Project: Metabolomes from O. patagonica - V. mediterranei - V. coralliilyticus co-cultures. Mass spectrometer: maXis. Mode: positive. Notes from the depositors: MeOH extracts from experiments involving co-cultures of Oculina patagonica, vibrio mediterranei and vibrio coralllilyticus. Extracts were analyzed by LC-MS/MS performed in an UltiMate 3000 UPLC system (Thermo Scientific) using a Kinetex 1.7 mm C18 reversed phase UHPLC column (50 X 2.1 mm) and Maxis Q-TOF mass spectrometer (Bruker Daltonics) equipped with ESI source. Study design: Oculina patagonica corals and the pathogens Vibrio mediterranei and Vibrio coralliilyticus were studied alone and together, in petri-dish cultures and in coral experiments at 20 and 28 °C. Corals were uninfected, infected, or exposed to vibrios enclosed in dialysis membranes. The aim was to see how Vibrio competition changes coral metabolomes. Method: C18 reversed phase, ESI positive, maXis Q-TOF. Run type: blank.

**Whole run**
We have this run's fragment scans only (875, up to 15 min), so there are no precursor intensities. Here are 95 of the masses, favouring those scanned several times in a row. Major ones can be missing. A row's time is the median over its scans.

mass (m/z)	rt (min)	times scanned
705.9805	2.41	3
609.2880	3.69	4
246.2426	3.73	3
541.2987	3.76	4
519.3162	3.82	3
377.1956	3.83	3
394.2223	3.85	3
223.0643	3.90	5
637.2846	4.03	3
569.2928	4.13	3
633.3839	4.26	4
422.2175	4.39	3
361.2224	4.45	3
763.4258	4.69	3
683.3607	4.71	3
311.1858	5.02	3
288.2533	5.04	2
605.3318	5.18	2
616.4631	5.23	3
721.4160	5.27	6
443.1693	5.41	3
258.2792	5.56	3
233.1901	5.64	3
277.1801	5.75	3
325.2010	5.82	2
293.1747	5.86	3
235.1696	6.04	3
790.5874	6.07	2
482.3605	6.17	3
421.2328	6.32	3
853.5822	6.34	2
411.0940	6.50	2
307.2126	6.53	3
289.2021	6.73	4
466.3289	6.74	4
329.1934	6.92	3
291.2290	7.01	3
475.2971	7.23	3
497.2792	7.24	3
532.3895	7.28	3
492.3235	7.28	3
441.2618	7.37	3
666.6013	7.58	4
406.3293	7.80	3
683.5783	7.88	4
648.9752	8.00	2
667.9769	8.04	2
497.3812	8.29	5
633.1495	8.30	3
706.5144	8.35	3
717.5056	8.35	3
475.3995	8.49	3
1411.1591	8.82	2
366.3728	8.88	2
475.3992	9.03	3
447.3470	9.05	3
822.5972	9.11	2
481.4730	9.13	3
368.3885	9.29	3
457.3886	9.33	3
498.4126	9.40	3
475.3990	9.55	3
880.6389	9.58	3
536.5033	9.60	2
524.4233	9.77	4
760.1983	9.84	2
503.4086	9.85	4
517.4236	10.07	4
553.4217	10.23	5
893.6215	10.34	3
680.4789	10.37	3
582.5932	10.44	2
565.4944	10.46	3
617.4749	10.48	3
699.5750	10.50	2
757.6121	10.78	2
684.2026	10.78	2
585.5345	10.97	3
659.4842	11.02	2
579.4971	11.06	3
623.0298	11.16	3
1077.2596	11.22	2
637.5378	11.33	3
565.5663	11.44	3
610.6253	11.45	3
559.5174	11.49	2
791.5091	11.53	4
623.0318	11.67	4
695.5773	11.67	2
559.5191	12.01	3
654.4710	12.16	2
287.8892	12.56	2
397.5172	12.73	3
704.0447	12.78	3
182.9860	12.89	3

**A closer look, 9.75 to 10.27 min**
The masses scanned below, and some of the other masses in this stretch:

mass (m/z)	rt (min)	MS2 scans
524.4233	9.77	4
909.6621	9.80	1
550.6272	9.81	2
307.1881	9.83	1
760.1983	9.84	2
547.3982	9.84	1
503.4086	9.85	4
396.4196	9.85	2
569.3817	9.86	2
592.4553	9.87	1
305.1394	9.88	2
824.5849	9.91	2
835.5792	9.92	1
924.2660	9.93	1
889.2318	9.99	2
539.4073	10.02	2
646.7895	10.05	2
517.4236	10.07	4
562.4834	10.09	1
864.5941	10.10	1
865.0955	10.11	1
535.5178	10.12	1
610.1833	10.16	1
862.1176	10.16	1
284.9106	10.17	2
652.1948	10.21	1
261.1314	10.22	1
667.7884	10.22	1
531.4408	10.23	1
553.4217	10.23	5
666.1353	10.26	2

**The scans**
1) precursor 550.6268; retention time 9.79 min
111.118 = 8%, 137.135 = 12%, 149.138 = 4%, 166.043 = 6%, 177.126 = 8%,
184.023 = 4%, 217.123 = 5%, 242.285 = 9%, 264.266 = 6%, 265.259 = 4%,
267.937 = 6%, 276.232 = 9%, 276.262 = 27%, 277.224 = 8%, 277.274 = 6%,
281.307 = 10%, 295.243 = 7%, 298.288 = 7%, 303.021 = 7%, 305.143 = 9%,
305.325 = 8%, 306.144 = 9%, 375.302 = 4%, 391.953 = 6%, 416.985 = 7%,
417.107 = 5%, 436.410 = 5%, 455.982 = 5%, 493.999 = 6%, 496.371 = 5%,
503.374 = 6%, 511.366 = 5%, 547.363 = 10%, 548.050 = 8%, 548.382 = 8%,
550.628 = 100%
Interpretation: Fragment formulas: 242.285 C16H36N+, 111.118 C8H15+. Tentative composition C38H80N+.

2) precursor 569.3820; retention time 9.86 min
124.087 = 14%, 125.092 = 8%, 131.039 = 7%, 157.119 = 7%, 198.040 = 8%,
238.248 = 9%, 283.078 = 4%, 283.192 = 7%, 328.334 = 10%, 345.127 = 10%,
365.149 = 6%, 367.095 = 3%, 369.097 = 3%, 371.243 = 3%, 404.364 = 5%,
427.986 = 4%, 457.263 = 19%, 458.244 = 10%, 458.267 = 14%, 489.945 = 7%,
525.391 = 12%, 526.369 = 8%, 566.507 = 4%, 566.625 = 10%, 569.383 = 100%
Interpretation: Neutral losses: CO2 to 525.391. Ion formula C33H54NaO6+; adduct and structure open. This ion alone may not settle the call.

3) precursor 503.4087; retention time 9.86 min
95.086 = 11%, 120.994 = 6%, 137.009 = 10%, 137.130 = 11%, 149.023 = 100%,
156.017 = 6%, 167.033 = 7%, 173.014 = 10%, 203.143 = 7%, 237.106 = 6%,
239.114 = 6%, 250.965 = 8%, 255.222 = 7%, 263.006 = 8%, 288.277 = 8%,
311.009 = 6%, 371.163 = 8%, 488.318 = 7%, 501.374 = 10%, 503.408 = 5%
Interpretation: Assigned product ions: 203.143 C14H19O+, 167.033 C8H7O4+, 149.023 C8H5O3+, 95.086 C7H11+. Tentative composition C32H55O4+. (p = 0.68)

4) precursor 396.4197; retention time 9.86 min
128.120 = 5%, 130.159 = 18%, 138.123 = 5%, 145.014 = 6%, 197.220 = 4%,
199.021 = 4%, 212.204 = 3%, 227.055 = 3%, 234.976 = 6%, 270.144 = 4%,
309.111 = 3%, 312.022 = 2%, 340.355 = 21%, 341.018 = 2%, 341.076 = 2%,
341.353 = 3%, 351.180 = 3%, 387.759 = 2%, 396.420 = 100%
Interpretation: Fragments: 340.355 C22H46NO+, 130.159 C8H20N+. Tentative composition C26H54NO+.

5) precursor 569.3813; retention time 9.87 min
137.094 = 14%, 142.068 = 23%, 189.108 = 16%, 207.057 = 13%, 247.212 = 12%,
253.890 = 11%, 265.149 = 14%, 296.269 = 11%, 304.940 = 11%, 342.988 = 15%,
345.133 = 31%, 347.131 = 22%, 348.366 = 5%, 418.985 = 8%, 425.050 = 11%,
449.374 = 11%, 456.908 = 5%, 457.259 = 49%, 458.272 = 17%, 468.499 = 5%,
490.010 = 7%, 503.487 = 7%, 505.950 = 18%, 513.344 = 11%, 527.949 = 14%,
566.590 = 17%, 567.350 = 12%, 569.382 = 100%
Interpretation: Tentative composition C33H54NaO6+. Some main peaks are unassigned, so the spectrum may be mixed.

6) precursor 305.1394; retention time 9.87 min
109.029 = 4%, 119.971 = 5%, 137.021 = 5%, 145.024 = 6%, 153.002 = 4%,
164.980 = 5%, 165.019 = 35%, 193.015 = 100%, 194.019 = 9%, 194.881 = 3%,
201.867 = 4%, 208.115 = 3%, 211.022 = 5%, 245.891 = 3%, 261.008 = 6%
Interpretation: Tentative composition C17H21O5+. Possibly formed in the source. Some main peaks are unassigned, so the spectrum may be mixed.

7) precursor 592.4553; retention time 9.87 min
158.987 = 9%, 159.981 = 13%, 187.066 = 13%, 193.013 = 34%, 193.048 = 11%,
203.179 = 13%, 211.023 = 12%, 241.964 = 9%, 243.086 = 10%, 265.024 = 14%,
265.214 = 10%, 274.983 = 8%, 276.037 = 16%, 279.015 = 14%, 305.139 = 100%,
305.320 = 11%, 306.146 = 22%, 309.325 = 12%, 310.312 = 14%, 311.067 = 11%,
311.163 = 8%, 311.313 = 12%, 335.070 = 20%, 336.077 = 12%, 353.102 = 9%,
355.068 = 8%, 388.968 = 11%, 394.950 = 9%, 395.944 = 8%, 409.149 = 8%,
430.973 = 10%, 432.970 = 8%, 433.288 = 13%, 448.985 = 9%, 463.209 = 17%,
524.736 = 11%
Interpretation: Peaks explained: 310.312 C20H40NO+, 305.139 C17H21O5+, 193.013 C9H5O5+. Tentative composition C35H62NO6+. (p = 0.79)

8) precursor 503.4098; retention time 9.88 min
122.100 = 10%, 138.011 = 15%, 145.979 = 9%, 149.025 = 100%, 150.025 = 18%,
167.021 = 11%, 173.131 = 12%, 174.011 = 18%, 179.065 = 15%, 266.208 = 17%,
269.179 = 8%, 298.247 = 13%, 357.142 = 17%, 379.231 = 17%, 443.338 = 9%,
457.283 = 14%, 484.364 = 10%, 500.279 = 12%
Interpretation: Tentative composition C32H55O4+.

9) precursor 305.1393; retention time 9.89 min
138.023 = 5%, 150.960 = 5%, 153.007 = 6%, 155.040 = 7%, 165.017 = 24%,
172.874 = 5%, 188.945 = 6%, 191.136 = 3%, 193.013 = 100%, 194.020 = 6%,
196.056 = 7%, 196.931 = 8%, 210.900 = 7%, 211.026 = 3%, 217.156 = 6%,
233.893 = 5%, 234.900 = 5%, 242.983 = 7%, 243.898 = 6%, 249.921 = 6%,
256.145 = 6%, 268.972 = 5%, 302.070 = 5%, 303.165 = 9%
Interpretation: Tentative composition C17H21O5+. Possibly formed in the source. (p = 0.87)

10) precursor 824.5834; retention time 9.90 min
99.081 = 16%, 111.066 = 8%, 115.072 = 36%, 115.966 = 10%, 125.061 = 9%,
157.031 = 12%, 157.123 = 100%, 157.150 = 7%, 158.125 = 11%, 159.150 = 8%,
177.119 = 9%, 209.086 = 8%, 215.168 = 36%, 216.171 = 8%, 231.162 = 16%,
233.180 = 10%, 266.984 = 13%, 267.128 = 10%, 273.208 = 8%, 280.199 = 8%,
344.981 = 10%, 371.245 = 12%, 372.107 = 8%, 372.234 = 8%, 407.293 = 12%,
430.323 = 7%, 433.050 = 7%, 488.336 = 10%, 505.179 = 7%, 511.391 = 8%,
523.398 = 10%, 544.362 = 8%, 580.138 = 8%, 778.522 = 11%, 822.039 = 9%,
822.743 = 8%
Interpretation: Fragments with one fitting formula: 159.150 C8H19N2O+, 125.061 C7H9O2+, 99.081 C6H11O+. Formula: undetermined. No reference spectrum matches.

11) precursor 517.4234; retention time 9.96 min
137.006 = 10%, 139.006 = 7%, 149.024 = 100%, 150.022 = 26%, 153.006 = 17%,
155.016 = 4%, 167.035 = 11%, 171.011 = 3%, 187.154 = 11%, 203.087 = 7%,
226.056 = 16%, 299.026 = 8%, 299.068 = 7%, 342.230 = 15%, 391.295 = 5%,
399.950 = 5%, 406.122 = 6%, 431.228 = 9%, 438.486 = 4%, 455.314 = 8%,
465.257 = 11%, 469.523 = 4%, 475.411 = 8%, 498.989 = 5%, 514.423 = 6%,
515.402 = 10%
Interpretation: Tentative composition C33H57O4+. (p = 0.74) Likely class: Benzene and substituted derivatives.

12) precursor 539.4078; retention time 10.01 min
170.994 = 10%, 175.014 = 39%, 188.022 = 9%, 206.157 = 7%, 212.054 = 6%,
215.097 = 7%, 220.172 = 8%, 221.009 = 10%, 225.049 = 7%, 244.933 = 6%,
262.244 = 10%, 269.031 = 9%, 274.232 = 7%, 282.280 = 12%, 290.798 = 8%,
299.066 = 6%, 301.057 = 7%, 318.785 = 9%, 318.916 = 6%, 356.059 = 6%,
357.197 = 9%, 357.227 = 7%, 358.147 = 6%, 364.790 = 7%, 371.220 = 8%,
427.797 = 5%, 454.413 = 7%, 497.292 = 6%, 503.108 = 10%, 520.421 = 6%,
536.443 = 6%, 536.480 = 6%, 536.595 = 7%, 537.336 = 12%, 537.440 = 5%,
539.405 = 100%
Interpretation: Tentative composition C33H56NaO4+. This ion alone may not settle the call.

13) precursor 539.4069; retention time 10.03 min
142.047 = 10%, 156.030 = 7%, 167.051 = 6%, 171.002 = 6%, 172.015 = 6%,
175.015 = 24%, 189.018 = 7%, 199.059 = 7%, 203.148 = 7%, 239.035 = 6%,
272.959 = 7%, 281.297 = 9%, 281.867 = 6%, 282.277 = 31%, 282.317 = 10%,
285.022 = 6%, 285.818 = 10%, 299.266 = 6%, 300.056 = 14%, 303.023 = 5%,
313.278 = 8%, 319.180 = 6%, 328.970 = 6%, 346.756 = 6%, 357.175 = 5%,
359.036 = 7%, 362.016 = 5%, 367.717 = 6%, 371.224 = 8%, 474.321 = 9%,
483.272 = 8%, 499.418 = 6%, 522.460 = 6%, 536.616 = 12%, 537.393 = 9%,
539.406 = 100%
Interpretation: Tentative composition C33H56NaO4+. This ion alone may not settle the call.

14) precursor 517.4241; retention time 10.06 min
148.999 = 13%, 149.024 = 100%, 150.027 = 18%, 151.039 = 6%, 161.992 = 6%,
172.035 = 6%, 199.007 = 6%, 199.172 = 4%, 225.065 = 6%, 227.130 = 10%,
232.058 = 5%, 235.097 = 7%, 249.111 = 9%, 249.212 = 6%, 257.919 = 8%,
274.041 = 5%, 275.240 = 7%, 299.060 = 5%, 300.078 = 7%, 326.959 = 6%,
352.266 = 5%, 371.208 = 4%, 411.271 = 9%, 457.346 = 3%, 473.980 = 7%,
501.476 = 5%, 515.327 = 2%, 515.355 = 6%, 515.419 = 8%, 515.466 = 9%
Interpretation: Tentative composition C33H57O4+. (p = 0.57)

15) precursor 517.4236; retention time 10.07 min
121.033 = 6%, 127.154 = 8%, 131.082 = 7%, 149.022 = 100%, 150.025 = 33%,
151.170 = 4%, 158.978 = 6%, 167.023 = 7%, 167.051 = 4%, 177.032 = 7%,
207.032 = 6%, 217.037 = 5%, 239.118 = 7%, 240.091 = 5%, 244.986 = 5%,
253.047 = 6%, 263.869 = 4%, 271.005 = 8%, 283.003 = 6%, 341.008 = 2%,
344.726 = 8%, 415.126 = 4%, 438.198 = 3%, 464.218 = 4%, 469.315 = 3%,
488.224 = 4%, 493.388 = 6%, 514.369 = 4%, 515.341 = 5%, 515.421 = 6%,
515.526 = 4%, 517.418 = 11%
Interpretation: Tentative composition C33H57O4+. This scan alone may not settle the call.

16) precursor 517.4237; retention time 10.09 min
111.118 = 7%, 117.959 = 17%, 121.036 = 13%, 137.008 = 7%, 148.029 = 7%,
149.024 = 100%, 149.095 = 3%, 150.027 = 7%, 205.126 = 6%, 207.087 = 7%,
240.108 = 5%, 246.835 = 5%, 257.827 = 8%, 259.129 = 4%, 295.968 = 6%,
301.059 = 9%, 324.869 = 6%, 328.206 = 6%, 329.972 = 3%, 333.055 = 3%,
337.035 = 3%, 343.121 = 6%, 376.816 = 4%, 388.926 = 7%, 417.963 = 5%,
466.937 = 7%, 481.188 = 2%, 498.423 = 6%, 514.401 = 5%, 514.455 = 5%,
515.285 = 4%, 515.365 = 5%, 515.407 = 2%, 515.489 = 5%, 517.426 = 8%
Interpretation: Tentative composition C33H57O4+. This scan alone may not settle the call. (p = 0.72)

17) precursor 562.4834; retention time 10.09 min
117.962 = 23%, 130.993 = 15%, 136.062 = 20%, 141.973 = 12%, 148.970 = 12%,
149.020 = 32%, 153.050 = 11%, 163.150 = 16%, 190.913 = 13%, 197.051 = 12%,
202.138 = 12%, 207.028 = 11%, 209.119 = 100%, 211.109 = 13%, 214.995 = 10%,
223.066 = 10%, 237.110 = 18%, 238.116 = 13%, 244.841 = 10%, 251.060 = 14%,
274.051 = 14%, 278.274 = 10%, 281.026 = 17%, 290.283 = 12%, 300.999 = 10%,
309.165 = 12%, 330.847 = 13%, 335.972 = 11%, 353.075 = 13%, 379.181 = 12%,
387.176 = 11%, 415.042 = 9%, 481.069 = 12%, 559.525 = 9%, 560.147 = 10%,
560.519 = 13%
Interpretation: Tentative composition C35H64NO4+. Some main peaks are unassigned, so the spectrum may be mixed.

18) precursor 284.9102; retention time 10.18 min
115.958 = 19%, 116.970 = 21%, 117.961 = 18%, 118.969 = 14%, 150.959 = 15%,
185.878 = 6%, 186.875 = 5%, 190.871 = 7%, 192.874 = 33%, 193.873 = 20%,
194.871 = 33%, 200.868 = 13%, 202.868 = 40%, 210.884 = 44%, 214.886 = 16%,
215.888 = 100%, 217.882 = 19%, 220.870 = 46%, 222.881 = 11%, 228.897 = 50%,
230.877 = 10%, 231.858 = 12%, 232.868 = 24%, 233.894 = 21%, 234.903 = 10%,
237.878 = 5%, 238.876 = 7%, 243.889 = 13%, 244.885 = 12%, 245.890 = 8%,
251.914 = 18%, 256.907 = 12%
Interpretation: Likely inorganic or metal-containing ion. This scan alone may not settle the call. (p = 0.78)

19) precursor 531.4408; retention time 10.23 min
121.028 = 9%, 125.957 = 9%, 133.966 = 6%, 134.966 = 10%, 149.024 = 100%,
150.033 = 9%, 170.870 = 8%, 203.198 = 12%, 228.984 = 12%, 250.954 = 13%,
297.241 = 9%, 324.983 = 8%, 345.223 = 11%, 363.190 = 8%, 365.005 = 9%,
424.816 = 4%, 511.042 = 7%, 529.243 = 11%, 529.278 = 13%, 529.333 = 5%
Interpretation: Assigned product ions: 297.241 C18H33O3+, 149.024 C8H5O3+. Tentative composition C34H59O4+. (p = 0.68)

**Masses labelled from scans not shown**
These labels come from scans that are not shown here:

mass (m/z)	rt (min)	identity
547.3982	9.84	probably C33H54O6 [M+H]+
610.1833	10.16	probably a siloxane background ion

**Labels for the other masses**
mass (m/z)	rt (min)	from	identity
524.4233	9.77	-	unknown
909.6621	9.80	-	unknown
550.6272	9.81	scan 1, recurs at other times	tentatively C38H80N+ (perhaps background, or a peak's tail)
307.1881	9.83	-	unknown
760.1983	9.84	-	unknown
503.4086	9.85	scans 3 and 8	tentatively C32H55O4+
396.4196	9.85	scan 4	tentatively C26H54NO+
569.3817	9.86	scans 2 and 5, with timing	probably [M+Na]+ of the molecule that gives 547.3982 (C33H54O6)
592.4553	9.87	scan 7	tentatively C35H62NO6+
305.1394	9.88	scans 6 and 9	tentatively C17H21O5+ (the spectrum may be mixed)
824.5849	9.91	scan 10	unknown
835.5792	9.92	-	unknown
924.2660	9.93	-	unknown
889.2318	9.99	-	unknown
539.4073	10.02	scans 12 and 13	tentatively C33H56NaO4+
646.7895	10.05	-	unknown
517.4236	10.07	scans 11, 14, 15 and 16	tentatively C33H57O4+
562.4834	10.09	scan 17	tentatively C35H64NO4+ (the spectrum may be mixed)
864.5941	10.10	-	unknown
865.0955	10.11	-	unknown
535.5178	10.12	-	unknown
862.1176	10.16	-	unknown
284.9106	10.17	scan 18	probably an inorganic or metal-containing ion
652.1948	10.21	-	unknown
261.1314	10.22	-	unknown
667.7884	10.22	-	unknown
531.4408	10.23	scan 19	tentatively C34H59O4+
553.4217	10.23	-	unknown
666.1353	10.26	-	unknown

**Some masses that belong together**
- At 9.84 min, 2 masses probably come from one molecule, C33H54O6: 547.3982 [M+H]+ and 569.3817 [M+Na]+.